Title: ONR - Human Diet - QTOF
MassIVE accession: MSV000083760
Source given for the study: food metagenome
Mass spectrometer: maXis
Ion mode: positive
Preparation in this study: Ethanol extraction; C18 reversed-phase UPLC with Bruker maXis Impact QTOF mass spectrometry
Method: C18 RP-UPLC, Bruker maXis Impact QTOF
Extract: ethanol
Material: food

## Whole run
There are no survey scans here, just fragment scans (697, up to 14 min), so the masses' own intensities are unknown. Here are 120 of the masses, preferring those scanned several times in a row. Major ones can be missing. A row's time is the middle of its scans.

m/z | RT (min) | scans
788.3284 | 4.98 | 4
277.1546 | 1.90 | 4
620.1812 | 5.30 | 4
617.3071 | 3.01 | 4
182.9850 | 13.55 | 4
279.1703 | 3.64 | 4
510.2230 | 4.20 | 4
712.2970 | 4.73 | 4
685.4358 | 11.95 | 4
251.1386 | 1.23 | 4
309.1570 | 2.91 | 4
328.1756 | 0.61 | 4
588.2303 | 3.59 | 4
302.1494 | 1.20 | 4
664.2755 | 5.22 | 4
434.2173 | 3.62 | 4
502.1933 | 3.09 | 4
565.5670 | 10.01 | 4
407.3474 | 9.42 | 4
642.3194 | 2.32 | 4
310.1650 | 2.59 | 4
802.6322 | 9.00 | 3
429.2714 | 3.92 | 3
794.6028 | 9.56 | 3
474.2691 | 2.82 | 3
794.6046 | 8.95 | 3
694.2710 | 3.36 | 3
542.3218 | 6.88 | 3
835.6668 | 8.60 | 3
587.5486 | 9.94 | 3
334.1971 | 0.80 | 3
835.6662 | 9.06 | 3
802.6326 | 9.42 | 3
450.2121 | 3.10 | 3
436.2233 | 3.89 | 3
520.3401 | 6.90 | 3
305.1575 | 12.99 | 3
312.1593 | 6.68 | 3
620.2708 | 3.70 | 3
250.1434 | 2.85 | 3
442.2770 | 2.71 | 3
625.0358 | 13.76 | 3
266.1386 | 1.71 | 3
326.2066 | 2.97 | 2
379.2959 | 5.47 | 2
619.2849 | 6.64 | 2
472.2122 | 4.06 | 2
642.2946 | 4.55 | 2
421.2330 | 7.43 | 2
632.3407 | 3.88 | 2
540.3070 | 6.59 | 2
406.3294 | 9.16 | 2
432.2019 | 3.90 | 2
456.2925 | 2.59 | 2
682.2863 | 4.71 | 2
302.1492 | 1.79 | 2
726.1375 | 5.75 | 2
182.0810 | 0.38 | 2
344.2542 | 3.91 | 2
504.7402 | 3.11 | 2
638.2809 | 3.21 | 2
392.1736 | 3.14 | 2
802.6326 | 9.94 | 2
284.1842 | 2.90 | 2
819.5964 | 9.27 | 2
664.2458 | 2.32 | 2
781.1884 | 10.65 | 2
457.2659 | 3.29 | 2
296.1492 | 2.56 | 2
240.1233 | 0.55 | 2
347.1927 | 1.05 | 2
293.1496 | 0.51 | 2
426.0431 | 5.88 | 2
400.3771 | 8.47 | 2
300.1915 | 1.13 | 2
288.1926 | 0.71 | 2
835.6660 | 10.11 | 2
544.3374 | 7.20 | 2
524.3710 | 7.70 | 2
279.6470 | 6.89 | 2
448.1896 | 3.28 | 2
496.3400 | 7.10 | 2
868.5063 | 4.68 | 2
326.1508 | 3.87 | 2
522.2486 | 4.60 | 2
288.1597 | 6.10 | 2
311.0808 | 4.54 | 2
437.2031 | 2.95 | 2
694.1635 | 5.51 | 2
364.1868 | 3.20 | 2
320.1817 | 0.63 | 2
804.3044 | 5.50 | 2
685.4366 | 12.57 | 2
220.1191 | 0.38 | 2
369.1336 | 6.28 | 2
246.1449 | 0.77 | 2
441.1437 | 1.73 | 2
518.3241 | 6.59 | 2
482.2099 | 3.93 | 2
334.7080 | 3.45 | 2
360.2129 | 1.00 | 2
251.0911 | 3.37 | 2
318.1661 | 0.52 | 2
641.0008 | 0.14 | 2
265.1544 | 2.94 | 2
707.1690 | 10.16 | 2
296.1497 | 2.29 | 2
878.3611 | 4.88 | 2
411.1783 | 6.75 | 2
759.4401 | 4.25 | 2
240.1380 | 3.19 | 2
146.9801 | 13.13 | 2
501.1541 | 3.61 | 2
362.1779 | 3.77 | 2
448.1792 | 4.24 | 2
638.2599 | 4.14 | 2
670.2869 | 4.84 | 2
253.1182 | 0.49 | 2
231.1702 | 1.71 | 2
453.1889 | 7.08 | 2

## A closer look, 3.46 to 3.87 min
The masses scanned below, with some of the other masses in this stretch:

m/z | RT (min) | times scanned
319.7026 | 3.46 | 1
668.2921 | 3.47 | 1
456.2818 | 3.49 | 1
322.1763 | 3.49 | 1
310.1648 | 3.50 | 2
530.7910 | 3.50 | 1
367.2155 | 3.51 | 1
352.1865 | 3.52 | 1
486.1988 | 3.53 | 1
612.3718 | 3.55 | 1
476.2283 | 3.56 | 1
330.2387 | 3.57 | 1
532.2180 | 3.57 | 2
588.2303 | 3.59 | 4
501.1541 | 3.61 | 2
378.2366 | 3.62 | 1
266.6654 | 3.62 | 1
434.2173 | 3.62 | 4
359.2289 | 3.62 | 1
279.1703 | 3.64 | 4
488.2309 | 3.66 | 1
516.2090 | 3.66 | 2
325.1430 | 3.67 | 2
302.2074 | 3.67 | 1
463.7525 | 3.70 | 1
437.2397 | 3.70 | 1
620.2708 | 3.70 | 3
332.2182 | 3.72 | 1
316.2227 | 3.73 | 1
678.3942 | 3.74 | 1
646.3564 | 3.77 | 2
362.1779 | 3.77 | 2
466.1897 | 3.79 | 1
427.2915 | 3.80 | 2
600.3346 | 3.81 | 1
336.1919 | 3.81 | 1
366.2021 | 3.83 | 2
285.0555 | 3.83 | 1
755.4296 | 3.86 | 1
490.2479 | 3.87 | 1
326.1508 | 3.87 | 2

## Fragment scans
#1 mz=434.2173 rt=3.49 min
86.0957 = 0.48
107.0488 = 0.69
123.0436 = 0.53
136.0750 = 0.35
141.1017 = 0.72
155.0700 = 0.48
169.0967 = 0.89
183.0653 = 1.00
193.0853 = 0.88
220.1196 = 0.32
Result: Ion formula probably C23H32NO7+. A better scan would help confirm this.

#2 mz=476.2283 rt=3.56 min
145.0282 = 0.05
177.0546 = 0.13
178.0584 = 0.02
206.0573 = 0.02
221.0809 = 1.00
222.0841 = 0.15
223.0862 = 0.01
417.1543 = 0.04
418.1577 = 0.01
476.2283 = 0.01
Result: Ion formula probably C25H34NO8+.

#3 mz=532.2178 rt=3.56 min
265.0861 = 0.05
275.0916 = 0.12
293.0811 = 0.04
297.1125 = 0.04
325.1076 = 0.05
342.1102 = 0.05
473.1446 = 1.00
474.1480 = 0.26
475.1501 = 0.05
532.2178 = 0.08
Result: Candidate ion formulas, none certain: C27H34NO10+ 0.54. Mass differences fit C3H9N to 473.1446.

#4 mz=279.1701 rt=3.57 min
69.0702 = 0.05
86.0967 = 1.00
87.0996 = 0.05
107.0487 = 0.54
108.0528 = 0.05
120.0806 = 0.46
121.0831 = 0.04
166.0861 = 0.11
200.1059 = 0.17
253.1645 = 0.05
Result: Likely H-Ile-Phe, CCC(C)C(N)C(=O)NC(Cc1ccccc1)C(=O)O or a close isomer (C15H22N2O3, [M+H]+). Likely class: Carboxylic acids and derivatives.

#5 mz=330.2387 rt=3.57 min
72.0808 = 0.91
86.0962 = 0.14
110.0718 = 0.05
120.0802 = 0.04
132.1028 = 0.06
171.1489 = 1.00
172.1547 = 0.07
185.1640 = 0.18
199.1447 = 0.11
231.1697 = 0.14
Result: Ion C16H32N3O4+, likely [M+H]+ of C16H31N3O4; structure open.
Possible structures for C16H31N3O4 [M+H]+ (probability):
  Val-Val-Leu, CC(C)CC(NC(=O)C(NC(=O)C(N)C(C)C)C(C)C)C(=O)O (29%)
  Val-Val-Ile, CCC(C)C(NC(=O)C(NC(=O)C(N)C(C)C)C(C)C)C(=O)O (18%)
  none of these (53%)

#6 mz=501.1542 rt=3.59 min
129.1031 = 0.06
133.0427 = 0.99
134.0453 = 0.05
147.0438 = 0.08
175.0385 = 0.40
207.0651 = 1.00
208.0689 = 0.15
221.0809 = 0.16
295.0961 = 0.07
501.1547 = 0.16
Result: Candidate ion formulas, none certain: C21H29N2O10S+ 0.11.

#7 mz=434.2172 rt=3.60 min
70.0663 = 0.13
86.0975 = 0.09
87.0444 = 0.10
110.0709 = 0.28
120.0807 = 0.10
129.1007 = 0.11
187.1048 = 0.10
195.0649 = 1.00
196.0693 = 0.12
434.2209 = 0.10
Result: Ion formula probably C23H32NO7+.
Possible structures for C23H31NO7 [M+H]+ (probability):
  COc1cc(C(=O)OC(c2ccc(O)cc2)C(C)NCCCCO)cc(OC)c1OC (5%)
  COc1ccc(C(O)C(C)NCCCOC(=O)c2cc(OC)c(OC)c(OC)c2)cc1 (5%)
  COc1cc(C(=O)OCCCCNC(C)C(O)c2ccc(O)cc2)cc(OC)c1OC (4%)
  none of these (86%)

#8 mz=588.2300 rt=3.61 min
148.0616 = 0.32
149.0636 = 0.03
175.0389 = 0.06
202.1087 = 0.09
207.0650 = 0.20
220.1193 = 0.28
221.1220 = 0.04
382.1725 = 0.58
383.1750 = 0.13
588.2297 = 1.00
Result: Ion formula probably C27H34N5O10+.
Possible structures for C27H33N5O10 [M+H]+ (probability):
  COc1cc(C=CC(=O)OCC2OC(OCC(C)=CCNc3ncnc4nc[nH]c34)C(O)C(O)C2O)cc(OC)c1O (in silico) (10%)
  none of these (90%)

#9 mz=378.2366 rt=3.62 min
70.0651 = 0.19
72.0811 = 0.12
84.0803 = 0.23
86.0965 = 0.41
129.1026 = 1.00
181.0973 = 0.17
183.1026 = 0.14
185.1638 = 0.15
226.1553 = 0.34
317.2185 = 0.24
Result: Small ions: 129.1026 C6H13N2O+, 86.0965 C5H12N+, 84.0803 C5H10N+, 72.0811 C4H10N+, 70.0651 C4H8N+. Often a marker: 86.0965 (leucine or isoleucine immonium), 84.0803 (lysine or pipecolate immonium), 70.0651 (proline immonium); isomers are possible.

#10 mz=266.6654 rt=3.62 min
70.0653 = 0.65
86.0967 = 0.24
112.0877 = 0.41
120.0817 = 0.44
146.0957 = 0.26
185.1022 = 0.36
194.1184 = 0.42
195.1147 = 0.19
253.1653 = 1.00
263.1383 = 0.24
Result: Unknown.

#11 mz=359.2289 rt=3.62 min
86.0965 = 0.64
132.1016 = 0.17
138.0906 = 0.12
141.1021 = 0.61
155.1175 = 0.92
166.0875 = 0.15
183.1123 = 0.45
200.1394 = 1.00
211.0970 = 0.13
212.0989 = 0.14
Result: Ion C16H31N4O5+, likely [M+H]+ of C16H30N4O5; structure open. Likely class: Polypeptides.

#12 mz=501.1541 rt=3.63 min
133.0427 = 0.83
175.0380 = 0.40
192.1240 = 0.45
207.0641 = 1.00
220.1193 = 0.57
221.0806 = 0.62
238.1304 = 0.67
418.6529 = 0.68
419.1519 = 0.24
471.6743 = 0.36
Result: No confident match or formula.

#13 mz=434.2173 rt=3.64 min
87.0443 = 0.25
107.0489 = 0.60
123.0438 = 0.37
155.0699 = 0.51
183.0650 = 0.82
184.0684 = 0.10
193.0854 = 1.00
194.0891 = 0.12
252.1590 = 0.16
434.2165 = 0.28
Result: Ion formula probably C23H32NO7+. A better scan would help confirm this.

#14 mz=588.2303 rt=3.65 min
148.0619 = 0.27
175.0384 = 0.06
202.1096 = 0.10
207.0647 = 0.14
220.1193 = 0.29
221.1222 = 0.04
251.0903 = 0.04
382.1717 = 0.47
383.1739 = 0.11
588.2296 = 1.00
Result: Ion formula probably C27H34N5O10+.
Possible structures for C27H33N5O10 [M+H]+ (probability):
  COc1cc(C=CC(=O)OCC2OC(OCC(C)=CCNc3ncnc4nc[nH]c34)C(O)C(O)C2O)cc(OC)c1O (in silico) (10%)
  none of these (90%)

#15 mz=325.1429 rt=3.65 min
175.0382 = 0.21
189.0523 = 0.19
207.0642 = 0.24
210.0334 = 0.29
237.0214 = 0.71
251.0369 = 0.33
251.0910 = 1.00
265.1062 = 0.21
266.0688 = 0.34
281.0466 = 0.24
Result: Probably not a sample metabolite as such: calcium adduct ion, CaC14H25N2O4+.

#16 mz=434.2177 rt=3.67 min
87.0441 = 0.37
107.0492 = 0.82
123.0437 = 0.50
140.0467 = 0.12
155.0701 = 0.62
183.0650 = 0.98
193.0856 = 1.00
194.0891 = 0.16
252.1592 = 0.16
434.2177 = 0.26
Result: Ion formula probably C23H32NO7+. A better scan would help confirm this.

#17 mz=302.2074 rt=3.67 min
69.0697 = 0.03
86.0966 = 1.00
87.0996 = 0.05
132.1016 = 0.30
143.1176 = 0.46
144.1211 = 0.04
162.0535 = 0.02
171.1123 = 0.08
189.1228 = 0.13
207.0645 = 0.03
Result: Ion C14H28N3O4+, likely [M+H]+ of C14H27N3O4; structure open.
Possible structures for C14H27N3O4 [M+H]+ (probability):
  Gly-Ile-Ile, CCC(C)C(NC(=O)C(NC(=O)CN)C(C)CC)C(=O)O (17%)
  Gly-Leu-Ile, CCC(C)C(NC(=O)C(CC(C)C)NC(=O)CN)C(=O)O (5%)
  Gly-Ile-Leu, CCC(C)C(NC(=O)CN)C(=O)NC(CC(C)C)C(=O)O (4%)
  none of these (74%)

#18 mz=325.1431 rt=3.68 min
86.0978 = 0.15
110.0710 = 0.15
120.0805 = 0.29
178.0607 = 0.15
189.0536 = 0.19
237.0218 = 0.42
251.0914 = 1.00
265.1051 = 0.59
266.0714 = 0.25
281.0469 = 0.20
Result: Small ions: 120.0805 C8H10N+, 110.0710 C5H8N3+. Often a marker: 120.0805 (phenylalanine immonium), 110.0710 (histidine immonium); isomers are possible.

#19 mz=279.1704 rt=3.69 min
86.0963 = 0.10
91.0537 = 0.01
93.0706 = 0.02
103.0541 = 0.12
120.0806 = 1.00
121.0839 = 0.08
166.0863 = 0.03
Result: [M+H]+ of C15H22N2O3; a weak lead is H-Phe-Leu-OH, CC(C)CC(NC(=O)C(N)Cc1ccccc1)C(=O)O or something close to it. Likely class: Carboxylic acids and derivatives.

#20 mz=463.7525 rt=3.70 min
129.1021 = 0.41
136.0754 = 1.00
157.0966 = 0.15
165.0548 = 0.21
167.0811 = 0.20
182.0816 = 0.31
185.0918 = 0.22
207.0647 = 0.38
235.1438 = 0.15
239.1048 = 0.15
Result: Small ions: 129.1021 C6H13N2O+.

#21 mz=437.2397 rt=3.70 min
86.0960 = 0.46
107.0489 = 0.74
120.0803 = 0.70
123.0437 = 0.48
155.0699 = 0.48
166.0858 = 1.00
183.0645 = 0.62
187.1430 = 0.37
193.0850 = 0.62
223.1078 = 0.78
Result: Ion C21H33N4O6+, likely [M+H]+ of C21H32N4O6; structure open. Likely class: Polypeptides.
Possible structures for C21H32N4O6 [M+H]+ (probability):
  CC(C)CC(N)C(=O)NC(C(=O)NCC(=O)NC(Cc1ccccc1)C(=O)O)C(C)O (in silico) (7%)
  CCC(C)C(N)C(=O)NC(C(=O)NCC(=O)NC(Cc1ccccc1)C(=O)O)C(C)O (in silico) (4%)
  none of these (89%)

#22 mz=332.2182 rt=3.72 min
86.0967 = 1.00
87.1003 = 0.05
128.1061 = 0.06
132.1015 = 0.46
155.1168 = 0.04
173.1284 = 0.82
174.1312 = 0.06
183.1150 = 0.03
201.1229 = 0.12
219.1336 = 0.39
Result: Ion C15H30N3O5+, likely [M+H]+ of C15H29N3O5; structure open.
Possible structures for C15H29N3O5 [M+H]+ (probability):
  Ile-Ser-Ile, CCC(C)C(N)C(=O)NC(CO)C(=O)NC(C(=O)O)C(C)CC (11%)
  Leu-Ser-Leu, CC(C)CC(N)C(=O)NC(CO)C(=O)NC(CC(C)C)C(=O)O (6%)
  Ile-Ser-Leu, CCC(C)C(N)C(=O)NC(CO)C(=O)NC(CC(C)C)C(=O)O (4%)
  Leu-Ser-Ile, CCC(C)C(NC(=O)C(CO)NC(=O)C(N)CC(C)C)C(=O)O (4%)
  none of these (75%)

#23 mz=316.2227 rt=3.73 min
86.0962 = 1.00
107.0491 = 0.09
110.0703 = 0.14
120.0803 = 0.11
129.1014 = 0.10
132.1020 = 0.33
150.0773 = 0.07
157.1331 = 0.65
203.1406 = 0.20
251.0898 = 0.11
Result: [M+H]+ of C15H29N3O4; a weak lead is Ala-Leu-Ile, CCC(C)C(NC(=O)C(CC(C)C)NC(=O)C(C)N)C(=O)O or something close to it.

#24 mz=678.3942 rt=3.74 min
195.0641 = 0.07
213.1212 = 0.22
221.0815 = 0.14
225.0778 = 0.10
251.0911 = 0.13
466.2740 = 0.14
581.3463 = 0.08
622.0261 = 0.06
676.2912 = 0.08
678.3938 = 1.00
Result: Unknown.

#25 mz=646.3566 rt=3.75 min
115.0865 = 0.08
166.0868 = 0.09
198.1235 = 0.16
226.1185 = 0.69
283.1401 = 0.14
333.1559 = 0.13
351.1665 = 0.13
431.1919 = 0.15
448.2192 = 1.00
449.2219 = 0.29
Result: Likely CC(C)C(N)C(=O)NC(C(=O)N1CCCC1C(=O)NC(CCC(N)=O)C(=O)NCC(=O)NC(Cc1ccccc1)C(=O)O)C(C)C or a close isomer (C31H47N7O8, [M+H]+). Likely class: Polypeptides.

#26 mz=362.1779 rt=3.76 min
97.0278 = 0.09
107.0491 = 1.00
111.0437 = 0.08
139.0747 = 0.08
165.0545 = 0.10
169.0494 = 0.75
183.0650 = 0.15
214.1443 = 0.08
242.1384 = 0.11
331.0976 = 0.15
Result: Small ions: 107.0491 C7H7O+.

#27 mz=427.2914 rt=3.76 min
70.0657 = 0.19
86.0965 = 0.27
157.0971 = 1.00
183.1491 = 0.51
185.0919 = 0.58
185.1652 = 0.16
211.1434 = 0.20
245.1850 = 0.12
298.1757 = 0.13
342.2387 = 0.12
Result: Ion formula probably C21H39N4O5+.

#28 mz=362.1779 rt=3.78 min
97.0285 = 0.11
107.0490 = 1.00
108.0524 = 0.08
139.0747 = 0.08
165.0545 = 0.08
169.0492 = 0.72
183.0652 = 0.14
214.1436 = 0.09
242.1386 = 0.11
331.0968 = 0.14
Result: Small ions: 107.0490 C7H7O+, 97.0285 C5H5O2+.

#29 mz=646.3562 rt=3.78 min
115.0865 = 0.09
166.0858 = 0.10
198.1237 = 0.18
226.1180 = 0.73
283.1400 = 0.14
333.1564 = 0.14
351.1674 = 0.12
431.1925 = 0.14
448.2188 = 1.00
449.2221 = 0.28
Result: Likely CC(C)C(N)C(=O)NC(C(=O)N1CCCC1C(=O)NC(CCC(N)=O)C(=O)NCC(=O)NC(Cc1ccccc1)C(=O)O)C(C)C or a close isomer (C31H47N7O8, [M+H]+). Likely class: Polypeptides.

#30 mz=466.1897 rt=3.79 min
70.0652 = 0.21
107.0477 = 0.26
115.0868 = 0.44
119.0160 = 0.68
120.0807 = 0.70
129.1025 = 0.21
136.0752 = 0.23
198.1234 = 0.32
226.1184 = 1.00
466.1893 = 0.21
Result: Small ions: 129.1025 C6H13N2O+, 120.0807 C8H10N+, 115.0868 C5H11N2O+, 70.0652 C4H8N+. Often a marker: 120.0807 (phenylalanine immonium), 70.0652 (proline immonium); isomers are possible.

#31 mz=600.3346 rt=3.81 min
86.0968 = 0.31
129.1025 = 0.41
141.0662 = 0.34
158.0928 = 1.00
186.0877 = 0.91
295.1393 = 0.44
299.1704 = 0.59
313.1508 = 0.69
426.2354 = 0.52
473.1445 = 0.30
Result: Small ions: 129.1025 C6H13N2O+, 86.0968 C5H12N+. Often a marker: 86.0968 (leucine or isoleucine immonium); isomers are possible.

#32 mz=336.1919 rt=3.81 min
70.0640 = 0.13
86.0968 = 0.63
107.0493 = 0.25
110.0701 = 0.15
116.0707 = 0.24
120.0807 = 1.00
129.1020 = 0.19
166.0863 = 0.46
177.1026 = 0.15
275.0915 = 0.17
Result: Ion C17H26N3O4+, likely [M+H]+ of C17H25N3O4; structure open.
Possible structures for C17H25N3O4 [M+H]+ (probability):
  Leu-Gly-Phe, CC(C)CC(N)C(=O)NCC(=O)NC(Cc1ccccc1)C(=O)O (34%)
  Gly-Leu-Phe, CC(C)CC(NC(=O)CN)C(=O)NC(Cc1ccccc1)C(=O)O (23%)
  Ile-Gly-Phe, CCC(C)C(N)C(=O)NCC(=O)NC(Cc1ccccc1)C(=O)O (7%)
  none of these (36%)

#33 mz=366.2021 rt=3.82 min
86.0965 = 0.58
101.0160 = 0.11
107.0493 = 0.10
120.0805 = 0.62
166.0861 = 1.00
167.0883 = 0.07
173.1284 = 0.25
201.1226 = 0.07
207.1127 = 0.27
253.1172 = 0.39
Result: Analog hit: Ser-phe | NC(CO)C(=O)NC(Cc1ccccc1)C(=O)O | [M+H]+ | delta +113.0841 | +C6H11NO. Formula C18H27N3O5, [M+H]+. The formula is firmer than the structure.

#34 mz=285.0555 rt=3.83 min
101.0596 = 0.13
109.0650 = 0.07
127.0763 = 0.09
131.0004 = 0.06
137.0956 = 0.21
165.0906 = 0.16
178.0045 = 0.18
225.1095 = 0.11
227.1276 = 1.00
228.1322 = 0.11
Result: Small ions: 109.0650 C7H9O+, 101.0596 C5H9O2+.

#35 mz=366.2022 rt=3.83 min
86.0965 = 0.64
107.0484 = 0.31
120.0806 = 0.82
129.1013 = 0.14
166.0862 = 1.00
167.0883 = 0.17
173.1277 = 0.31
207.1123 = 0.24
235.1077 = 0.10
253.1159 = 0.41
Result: [M+H]+ of C18H27N3O5; a weak lead is Ser-Phe-Leu, CC(C)CC(NC(=O)C(Cc1ccccc1)NC(=O)C(N)CO)C(=O)O or something close to it. Likely class: Polypeptides.

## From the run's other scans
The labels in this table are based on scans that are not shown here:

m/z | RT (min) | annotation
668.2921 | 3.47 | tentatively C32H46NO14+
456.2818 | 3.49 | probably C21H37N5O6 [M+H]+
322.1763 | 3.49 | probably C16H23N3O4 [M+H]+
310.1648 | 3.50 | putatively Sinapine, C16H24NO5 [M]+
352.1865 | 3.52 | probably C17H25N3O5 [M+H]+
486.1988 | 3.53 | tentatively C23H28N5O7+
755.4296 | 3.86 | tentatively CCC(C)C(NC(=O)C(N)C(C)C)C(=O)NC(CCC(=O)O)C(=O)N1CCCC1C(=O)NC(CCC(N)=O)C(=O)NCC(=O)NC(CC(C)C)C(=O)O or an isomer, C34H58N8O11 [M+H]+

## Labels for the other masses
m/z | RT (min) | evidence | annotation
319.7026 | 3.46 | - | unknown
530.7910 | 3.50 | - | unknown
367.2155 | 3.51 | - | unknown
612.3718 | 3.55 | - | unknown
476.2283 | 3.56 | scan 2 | tentatively C25H34NO8+
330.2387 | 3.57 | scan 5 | probably C16H31N3O4 [M+H]+
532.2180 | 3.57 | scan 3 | unknown
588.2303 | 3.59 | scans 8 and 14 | tentatively C27H34N5O10+
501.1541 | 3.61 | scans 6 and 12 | unknown
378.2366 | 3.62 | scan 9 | unknown
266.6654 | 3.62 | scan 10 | unknown
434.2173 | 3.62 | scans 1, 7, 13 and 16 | tentatively C23H32NO7+
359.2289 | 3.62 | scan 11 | probably C16H30N4O5 [M+H]+
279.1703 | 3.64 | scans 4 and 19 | likely H-Ile-Phe or an isomer, C15H22N2O3 [M+H]+
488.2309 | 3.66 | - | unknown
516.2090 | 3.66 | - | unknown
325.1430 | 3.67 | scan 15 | probably a calcium adduct ion
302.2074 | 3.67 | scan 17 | probably C14H27N3O4 [M+H]+
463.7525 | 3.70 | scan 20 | unknown
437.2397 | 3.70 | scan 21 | probably C21H32N4O6 [M+H]+
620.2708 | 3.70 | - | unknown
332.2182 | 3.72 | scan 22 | probably C15H29N3O5 [M+H]+
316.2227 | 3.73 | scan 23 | tentatively Ala-Leu-Ile or an isomer, C15H29N3O4 [M+H]+
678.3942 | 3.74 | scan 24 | unknown
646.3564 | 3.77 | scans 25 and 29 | likely CC(C)C(N)C(=O)NC(C(=O)N1CCCC1C(=O)NC(CCC(N)=O)C(=O)NCC(=O)NC(Cc1ccccc1)C(=O)O)C(C)C or an isomer, C31H47N7O8 [M+H]+
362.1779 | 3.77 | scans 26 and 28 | unknown
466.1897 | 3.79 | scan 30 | unknown
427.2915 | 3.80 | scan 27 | tentatively C21H39N4O5+
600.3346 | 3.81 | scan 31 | unknown
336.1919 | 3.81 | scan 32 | probably C17H25N3O4 [M+H]+
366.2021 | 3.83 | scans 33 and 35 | tentatively Ser-Phe-Leu or an isomer, C18H27N3O5 [M+H]+
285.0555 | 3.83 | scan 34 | unknown
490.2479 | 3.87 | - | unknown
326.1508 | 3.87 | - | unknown